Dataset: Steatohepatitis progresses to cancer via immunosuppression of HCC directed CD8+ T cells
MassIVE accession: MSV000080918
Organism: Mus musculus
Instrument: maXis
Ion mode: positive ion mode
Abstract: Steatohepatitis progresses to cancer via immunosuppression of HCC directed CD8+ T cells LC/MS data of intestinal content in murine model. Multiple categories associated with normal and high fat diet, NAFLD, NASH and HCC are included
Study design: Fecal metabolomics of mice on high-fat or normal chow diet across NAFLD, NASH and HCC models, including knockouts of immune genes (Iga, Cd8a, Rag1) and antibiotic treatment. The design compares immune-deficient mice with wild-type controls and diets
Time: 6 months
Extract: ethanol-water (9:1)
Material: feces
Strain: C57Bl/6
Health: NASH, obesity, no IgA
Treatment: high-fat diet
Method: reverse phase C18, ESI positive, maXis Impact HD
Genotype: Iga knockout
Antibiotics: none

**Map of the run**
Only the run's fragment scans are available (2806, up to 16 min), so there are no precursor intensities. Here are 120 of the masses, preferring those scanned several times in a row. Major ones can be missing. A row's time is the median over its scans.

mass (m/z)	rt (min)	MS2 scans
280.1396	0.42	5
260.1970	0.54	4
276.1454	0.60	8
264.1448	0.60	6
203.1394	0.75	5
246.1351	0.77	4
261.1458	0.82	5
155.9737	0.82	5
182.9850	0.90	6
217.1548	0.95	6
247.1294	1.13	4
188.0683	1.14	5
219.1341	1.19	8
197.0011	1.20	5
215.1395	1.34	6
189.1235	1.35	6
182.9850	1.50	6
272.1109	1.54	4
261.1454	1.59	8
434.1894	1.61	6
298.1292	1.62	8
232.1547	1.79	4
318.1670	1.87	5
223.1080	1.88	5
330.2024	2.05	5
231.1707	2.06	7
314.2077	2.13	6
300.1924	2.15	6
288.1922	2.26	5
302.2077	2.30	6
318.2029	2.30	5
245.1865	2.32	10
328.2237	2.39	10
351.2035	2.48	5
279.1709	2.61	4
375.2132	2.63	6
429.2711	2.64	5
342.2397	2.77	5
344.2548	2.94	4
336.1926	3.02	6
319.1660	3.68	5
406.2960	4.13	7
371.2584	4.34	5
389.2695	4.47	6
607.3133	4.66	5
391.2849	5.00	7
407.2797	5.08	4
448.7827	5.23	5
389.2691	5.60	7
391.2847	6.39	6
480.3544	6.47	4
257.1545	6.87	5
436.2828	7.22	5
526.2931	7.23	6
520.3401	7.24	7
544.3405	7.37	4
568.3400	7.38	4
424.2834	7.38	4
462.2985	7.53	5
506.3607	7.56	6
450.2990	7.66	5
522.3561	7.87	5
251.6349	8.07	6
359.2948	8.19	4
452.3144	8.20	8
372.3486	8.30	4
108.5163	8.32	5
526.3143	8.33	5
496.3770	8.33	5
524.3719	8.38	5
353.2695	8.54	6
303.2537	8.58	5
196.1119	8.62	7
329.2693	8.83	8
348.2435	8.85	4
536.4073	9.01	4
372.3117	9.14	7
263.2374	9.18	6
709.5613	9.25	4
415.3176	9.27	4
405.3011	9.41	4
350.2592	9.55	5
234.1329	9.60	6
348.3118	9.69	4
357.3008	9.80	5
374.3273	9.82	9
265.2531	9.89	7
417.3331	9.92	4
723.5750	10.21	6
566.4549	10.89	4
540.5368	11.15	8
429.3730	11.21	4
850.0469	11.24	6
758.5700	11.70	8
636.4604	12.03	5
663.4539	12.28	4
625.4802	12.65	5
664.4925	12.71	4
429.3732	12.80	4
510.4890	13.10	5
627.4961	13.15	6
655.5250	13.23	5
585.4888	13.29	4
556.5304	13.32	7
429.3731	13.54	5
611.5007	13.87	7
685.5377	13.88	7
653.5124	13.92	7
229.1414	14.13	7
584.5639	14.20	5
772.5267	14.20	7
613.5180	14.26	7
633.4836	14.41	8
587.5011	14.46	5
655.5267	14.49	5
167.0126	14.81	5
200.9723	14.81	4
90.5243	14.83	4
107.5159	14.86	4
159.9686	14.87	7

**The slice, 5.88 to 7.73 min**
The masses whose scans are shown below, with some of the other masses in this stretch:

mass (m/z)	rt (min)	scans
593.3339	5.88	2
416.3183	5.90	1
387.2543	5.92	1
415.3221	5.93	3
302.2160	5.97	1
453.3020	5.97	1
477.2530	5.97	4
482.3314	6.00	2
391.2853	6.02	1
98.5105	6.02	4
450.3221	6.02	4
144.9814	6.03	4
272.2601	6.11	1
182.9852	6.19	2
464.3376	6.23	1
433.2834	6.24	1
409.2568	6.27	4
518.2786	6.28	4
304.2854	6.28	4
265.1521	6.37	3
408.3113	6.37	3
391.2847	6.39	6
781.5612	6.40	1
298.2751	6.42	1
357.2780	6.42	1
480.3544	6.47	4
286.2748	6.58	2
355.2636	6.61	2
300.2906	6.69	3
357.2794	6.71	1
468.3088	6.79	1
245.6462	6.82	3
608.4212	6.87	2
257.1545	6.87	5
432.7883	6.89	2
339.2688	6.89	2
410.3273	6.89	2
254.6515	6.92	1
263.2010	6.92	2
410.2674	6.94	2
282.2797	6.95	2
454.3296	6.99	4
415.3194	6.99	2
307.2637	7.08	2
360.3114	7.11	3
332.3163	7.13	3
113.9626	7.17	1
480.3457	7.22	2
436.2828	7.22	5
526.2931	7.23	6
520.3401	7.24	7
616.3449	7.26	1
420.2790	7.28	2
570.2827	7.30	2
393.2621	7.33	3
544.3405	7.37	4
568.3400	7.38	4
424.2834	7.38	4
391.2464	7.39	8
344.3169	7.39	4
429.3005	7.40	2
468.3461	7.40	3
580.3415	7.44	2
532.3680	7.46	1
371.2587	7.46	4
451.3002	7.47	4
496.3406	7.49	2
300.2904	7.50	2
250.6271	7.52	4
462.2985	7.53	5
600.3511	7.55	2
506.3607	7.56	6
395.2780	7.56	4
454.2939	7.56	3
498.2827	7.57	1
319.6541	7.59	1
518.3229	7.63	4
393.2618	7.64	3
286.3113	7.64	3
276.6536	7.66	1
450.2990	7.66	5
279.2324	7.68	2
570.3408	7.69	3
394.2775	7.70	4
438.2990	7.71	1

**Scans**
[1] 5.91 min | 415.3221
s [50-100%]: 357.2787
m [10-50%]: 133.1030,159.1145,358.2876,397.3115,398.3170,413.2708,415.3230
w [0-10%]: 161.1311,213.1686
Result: Ion formula C27H43O3+; adduct and structure open. A better scan would help confirm this.
Fragment ions:
m/z 415.3230 precursor
m/z 357.2787 C24H37O2+ (C3H6O lost)
m/z 161.1311 C12H17+

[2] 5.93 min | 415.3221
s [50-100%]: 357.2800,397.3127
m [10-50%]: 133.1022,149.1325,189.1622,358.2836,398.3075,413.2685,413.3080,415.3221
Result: Ion formula C27H43O3+; adduct and structure open. A better scan would help confirm this.

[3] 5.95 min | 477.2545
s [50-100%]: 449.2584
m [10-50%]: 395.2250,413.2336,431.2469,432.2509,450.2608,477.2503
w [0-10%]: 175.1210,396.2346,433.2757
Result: Losses from the precursor: CO to 449.2584, CH2O2 to 431.2469.

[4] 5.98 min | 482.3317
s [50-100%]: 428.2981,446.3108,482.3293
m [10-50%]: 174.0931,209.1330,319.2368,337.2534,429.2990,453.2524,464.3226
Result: Ion formula C27H48NO4S+; adduct and structure open. A better scan would help confirm this.

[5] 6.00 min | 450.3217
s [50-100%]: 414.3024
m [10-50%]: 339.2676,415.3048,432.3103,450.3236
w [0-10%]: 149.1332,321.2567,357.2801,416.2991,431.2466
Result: Ion formula C26H44NO5+; adduct and structure open. A better scan would help confirm this.

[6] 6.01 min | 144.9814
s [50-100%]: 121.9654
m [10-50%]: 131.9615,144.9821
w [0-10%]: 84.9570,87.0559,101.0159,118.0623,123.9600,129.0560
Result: Reads as inorganic or metal-containing ion.

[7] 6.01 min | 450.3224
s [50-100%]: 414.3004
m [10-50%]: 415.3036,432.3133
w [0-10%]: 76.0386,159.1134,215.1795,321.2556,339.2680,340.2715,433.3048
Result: [M+H]+ of C26H43NO5; best candidate, uncertain: glycodeoxycholic acid, CC(CCC(=O)NCC(=O)O)C1CCC2C3CCC4CC(O)CCC4(C)C3CC(O)C12C. Likely class: Steroids and steroid derivatives. A better scan would help confirm this.
Fragment ions:
m/z 414.3004 C26H40NO3+ (2 H2O lost)
m/z 339.2680 C24H35O+
m/z 321.2556 C24H33+
m/z 215.1795 C16H23+
m/z 76.0386 C2H6NO2+
Candidates for C26H43NO5 [M+H]+, with the chance of each:
glycodeoxycholic acid, CC(CCC(=O)NCC(=O)O)C1CCC2C3CCC4CC(O)CCC4(C)C3CC(O)C12C (0.54)
Glycohyodeoxycholic acid, CC(CCC(=O)NCC(=O)O)C1CCC2C3CC(O)C4CC(O)CCC4(C)C3CCC12C (0.06)
CC(CCC(=O)NCC(=O)O)C1CCC2C3C(O)CC4C(O)CCCC4(C)C3CCC12C (0.03)
other (0.37)

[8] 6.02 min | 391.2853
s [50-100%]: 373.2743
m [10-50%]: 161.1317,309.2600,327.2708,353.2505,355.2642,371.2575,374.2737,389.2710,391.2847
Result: Ion formula C24H39O4+; adduct and structure open.

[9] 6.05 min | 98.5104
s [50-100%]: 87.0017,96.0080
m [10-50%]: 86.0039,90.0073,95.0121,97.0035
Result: Unknown.

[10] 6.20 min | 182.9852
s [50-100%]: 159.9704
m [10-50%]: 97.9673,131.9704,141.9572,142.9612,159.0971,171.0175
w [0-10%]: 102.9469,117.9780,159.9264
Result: Reads as inorganic or metal-containing ion.

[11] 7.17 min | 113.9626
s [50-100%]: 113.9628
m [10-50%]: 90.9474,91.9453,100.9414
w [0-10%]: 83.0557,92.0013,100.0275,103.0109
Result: Reads as inorganic or metal-containing ion.

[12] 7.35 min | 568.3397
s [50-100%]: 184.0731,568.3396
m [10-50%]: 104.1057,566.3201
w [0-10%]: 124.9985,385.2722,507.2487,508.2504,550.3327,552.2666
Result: Level 3: LPC 22:6 | C30H50NO7P | [M+H]+.
Fragment ions:
m/z 568.3396 precursor
m/z 385.2722 C25H37O3+
m/z 184.0731 C5H15NO4P+
m/z 124.9985 C2H6O4P+
m/z 104.1057 C5H14NO+

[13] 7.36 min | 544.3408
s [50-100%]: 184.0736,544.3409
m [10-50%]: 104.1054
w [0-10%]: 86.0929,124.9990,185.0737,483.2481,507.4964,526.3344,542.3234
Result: lysophosphatidylcholine; LPC 20:4; C28H50NO7P; [M+H]+. Double-bond position and branching are not determined.
Fragment ions:
m/z 544.3409 precursor
m/z 184.0736 C5H15NO4P+
m/z 124.9990 C2H6O4P+

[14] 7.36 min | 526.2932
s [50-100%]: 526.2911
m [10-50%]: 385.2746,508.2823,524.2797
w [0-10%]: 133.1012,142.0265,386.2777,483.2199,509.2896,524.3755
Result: LPE 22:6, C27H44NO7P, [M+H]+; lysophosphatidylethanolamine by its class-specific fragments. The chain is known only by its carbons and double bonds.
Fragment ions:
m/z 526.2911 precursor
m/z 509.2896 C27H44NO6P+•
m/z 508.2823 C27H43NO6P+ (H2O lost)
m/z 142.0265 C2H9NO4P+
m/z 133.1012 C10H13+

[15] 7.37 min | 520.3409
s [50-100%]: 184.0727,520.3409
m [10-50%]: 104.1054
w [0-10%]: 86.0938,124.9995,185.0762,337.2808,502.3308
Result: Level 3: LPC 18:2 | C26H50NO7P | [M+H]+.
Fragment ions:
m/z 520.3409 precursor
m/z 184.0727 C5H15NO4P+
m/z 124.9995 C2H6O4P+

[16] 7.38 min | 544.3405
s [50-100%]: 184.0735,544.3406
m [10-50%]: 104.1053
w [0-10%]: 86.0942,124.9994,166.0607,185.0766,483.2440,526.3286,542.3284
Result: Lipid: LPC 20:4 (C28H50NO7P, [M+H]+). The chain is known only by its carbons and double bonds.
Fragment ions:
m/z 544.3406 precursor
m/z 526.3286 C28H49NO6P+ (H2O lost)
m/z 184.0735 C5H15NO4P+
m/z 124.9994 C2H6O4P+

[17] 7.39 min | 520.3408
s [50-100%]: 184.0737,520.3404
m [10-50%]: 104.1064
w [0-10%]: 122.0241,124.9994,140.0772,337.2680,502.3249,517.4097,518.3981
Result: lysophosphatidylcholine; LPC 18:2; C26H50NO7P; [M+H]+. The chain is known only by its carbons and double bonds.
Fragment ions:
m/z 520.3404 precursor
m/z 124.9994 C2H6O4P+
m/z 104.1064 C5H14NO+

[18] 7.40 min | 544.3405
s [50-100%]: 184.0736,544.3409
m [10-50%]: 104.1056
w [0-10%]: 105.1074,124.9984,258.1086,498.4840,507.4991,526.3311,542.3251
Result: LPC 20:4, C28H50NO7P, [M+H]+; lysophosphatidylcholine by its class-specific fragments. The chain is known only by its carbons and double bonds.
Fragment ions:
m/z 544.3409 precursor
m/z 258.1086 C8H21NO6P+
m/z 184.0736 C5H15NO4P+

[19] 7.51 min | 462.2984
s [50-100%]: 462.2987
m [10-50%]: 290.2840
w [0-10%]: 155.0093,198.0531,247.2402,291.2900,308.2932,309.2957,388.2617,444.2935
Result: Probably LPE O-18:3, C23H44NO6P, as [M+H]+.
Fragment ions:
m/z 462.2987 precursor
m/z 308.2932 C20H38NO+
m/z 290.2840 C20H36N+
m/z 247.2402 C18H31+
m/z 155.0093 C3H8O5P+

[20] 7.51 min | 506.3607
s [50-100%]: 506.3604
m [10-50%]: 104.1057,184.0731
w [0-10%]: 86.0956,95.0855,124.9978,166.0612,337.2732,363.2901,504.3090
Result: Probably LPC O-18:2, C26H52NO6P, as [M+H]+. A better scan would help confirm this.
Fragment ions:
m/z 506.3604 precursor
m/z 337.2732 C21H37O3+
m/z 184.0731 C5H15NO4P+
m/z 166.0612 C5H13NO3P+
m/z 104.1057 C5H14NO+
m/z 95.0855 C7H11+
m/z 86.0956 C5H12N+

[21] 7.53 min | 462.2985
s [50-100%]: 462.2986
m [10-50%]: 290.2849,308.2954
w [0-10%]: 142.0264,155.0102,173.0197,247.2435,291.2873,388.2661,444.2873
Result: Best ion formula, uncertain: C23H45NO6P+. A better scan would help confirm this.

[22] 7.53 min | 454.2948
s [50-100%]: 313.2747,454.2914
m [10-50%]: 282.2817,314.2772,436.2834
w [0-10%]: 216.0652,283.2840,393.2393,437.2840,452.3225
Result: [M+H]+ of LPE 16:0, C21H44NO7P (rule-based lipid annotation).
Fragment ions:
m/z 454.2914 precursor
m/z 393.2393 C19H38O6P+ (C2H7NO lost)

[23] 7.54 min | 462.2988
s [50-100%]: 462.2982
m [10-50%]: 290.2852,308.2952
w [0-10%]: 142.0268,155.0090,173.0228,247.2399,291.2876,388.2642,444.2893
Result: Best ion formula, uncertain: C23H45NO6P+. A better scan would help confirm this.

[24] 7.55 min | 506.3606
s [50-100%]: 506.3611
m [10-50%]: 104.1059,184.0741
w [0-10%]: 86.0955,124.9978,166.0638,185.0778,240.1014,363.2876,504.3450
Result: Probably LPC O-18:2, C26H52NO6P, as [M+H]+.
Fragment ions:
m/z 506.3611 precursor
m/z 363.2876 C23H39O3+
m/z 166.0638 C12H8N+
m/z 104.1059 C5H14NO+
m/z 86.0955 C5H12N+

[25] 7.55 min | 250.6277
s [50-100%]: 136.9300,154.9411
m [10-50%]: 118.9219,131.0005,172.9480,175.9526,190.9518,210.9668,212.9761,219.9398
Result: Reads as inorganic or metal-containing ion.

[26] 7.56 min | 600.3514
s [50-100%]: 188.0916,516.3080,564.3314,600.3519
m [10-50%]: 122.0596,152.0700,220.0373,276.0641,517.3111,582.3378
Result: Losses from the precursor: H2O to 582.3378. By mass alone: 152.0700 C8H10NO2+, 122.0596 C7H8NO+.

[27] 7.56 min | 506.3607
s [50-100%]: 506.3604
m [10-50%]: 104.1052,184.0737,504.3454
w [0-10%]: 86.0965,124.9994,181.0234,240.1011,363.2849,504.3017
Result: Ion formula C26H53NO6P+; adduct and structure open. A better scan would help confirm this.

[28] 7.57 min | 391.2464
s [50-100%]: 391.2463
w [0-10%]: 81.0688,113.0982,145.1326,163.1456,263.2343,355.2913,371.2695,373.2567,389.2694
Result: Best ion formula, uncertain: C21H36NaO5+. Another ion of the same compound would help confirm this.

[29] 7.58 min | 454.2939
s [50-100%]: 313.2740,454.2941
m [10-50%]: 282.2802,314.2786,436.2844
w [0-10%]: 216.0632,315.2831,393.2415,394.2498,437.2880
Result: Fragments are those of a lysophosphatidylethanolamine. Mass fits LPE 16:0, C21H44NO7P, as [M+H]+. Branching and the place of the chain on the backbone are not determined.
Fragment ions:
m/z 454.2941 precursor
m/z 313.2740 C19H37O3+

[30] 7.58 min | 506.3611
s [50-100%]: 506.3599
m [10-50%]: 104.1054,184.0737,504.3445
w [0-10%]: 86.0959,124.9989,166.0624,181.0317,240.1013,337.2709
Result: Ion formula C26H53NO6P+; adduct and structure open. A better scan would help confirm this.

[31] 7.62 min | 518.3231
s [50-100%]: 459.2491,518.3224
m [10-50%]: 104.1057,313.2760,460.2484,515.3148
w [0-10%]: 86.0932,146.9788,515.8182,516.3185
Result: Ion formula C24H50NNaO7P+; adduct and structure open. A better scan would help confirm this.

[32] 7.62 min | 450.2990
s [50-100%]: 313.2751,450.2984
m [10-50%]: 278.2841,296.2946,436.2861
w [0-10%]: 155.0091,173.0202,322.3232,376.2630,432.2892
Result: Best ion formula, uncertain: C22H45NO6P+.

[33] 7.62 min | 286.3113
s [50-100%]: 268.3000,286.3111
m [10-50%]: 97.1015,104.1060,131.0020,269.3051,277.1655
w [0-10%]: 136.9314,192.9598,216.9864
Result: A weak lead: SPB 18:0;O, C18H39NO, [M+H]+.
Fragment ions:
m/z 286.3111 precursor
m/z 268.3000 C18H38N+ (H2O lost)
m/z 104.1060 C5H14NO+
m/z 97.1015 C7H13+

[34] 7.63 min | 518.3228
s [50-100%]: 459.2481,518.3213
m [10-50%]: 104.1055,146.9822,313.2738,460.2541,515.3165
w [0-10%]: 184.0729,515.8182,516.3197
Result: A weak lead: LPC 16:0, C24H50NO7P, [M+Na]+. A better scan would help confirm this.
Fragment ions:
m/z 518.3213 precursor
m/z 459.2481 C21H41NaO7P+ (C3H9N lost)
m/z 313.2738 C19H37O3+
m/z 146.9822 C2H5NaO4P+

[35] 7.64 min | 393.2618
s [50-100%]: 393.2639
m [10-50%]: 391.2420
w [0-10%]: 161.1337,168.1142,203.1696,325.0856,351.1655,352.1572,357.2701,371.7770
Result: Best ion formula, uncertain: C23H37O5+. A better scan would help confirm this.

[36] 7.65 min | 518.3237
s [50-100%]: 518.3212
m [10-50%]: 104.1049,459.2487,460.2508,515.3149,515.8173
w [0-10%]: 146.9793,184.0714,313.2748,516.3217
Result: Ion formula C24H50NNaO7P+; adduct and structure open. A better scan would help confirm this.

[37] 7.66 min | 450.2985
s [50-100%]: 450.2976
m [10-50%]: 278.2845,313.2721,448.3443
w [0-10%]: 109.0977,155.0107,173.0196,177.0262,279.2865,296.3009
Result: Best ion formula, uncertain: C22H45NO6P+. A better scan would help confirm this.

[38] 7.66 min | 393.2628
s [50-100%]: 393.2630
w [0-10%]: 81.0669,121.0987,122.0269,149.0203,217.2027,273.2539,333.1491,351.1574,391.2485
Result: Best ion formula, uncertain: C23H37O5+. A better scan would help confirm this.

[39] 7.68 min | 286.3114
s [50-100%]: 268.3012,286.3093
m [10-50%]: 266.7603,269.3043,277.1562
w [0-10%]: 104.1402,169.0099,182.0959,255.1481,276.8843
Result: Ion formula C18H40NO+; adduct and structure open.

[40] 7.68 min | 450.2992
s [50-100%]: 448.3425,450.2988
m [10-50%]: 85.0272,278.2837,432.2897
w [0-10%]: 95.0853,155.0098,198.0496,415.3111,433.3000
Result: Best ion formula, uncertain: C22H45NO6P+. A better scan would help confirm this.

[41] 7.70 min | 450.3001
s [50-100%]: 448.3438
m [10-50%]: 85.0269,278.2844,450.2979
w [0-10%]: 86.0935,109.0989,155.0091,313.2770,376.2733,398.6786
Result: Best ion formula, uncertain: C22H45NO6P+. A better scan would help confirm this. Some main peaks are unassigned, so the spectrum may be mixed.

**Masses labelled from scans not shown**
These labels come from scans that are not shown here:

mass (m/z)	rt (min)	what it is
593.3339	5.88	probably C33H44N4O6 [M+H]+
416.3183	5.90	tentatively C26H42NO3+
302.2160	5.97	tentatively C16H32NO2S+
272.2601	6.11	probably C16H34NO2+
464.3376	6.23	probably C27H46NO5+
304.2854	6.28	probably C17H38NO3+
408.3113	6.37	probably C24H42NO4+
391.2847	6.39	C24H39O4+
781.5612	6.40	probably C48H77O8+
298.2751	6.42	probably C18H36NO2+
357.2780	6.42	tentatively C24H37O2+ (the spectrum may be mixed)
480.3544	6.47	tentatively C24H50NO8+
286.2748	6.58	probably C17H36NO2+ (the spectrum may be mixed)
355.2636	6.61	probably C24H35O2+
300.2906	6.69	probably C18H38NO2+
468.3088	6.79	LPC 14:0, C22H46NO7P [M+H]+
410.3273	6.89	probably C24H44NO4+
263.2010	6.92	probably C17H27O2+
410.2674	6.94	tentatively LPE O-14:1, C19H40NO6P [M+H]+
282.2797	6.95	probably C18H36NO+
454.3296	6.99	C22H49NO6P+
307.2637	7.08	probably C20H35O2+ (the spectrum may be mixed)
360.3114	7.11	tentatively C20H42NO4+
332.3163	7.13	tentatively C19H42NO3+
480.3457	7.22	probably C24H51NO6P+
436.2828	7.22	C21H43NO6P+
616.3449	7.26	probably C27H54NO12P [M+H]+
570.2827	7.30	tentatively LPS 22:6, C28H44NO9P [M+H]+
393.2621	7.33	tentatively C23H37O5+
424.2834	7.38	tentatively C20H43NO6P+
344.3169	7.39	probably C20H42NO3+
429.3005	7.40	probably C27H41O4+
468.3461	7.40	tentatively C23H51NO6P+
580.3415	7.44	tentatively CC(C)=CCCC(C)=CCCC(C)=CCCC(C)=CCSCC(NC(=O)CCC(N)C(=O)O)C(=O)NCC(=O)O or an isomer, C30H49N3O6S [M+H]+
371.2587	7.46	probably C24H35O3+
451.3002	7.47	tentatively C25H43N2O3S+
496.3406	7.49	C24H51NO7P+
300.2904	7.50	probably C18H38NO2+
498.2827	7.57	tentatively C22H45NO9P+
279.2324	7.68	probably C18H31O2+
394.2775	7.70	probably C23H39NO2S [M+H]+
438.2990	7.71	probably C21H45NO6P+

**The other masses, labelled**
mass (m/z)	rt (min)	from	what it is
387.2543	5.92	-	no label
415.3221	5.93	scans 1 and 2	probably C27H43O3+
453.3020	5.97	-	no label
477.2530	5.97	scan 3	no label
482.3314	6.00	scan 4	probably C27H48NO4S+
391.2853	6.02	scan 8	probably C24H39O4+
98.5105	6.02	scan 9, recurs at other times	no label (perhaps background, or a peak's tail)
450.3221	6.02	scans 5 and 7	tentatively glycodeoxycholic acid, C26H43NO5 [M+H]+
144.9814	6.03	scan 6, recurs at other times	probably an inorganic or metal-containing ion (perhaps background, or a peak's tail)
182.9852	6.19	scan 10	probably an inorganic or metal-containing ion
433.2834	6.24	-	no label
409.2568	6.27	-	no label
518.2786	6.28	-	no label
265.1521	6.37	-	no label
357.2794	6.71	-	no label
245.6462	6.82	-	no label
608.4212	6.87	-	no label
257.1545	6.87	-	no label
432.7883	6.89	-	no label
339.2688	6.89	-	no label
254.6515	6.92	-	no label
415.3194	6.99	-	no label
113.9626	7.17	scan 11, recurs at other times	probably an inorganic or metal-containing ion (perhaps background, or a peak's tail)
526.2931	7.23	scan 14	LPE 22:6, C27H44NO7P [M+H]+
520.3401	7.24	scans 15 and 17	LPC 18:2, C26H50NO7P [M+H]+
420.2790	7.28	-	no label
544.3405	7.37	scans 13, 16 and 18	LPC 20:4, C28H50NO7P [M+H]+
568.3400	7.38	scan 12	LPC 22:6, C30H50NO7P [M+H]+
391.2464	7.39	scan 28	tentatively C21H36NaO5+
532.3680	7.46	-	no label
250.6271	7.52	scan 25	probably an inorganic or metal-containing ion
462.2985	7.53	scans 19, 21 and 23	likely LPE O-18:3, C23H44NO6P [M+H]+
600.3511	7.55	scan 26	no label
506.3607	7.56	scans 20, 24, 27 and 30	likely LPC O-18:2, C26H52NO6P [M+H]+
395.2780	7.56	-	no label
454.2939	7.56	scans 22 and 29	LPE 16:0, C21H44NO7P [M+H]+
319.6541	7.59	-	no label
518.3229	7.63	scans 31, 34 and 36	tentatively LPC 16:0, C24H50NO7P [M+Na]+
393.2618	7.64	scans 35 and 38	tentatively C23H37O5+
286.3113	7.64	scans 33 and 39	tentatively SPB 18:0;O, C18H39NO [M+H]+
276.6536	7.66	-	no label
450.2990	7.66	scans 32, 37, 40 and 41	tentatively C22H45NO6P+
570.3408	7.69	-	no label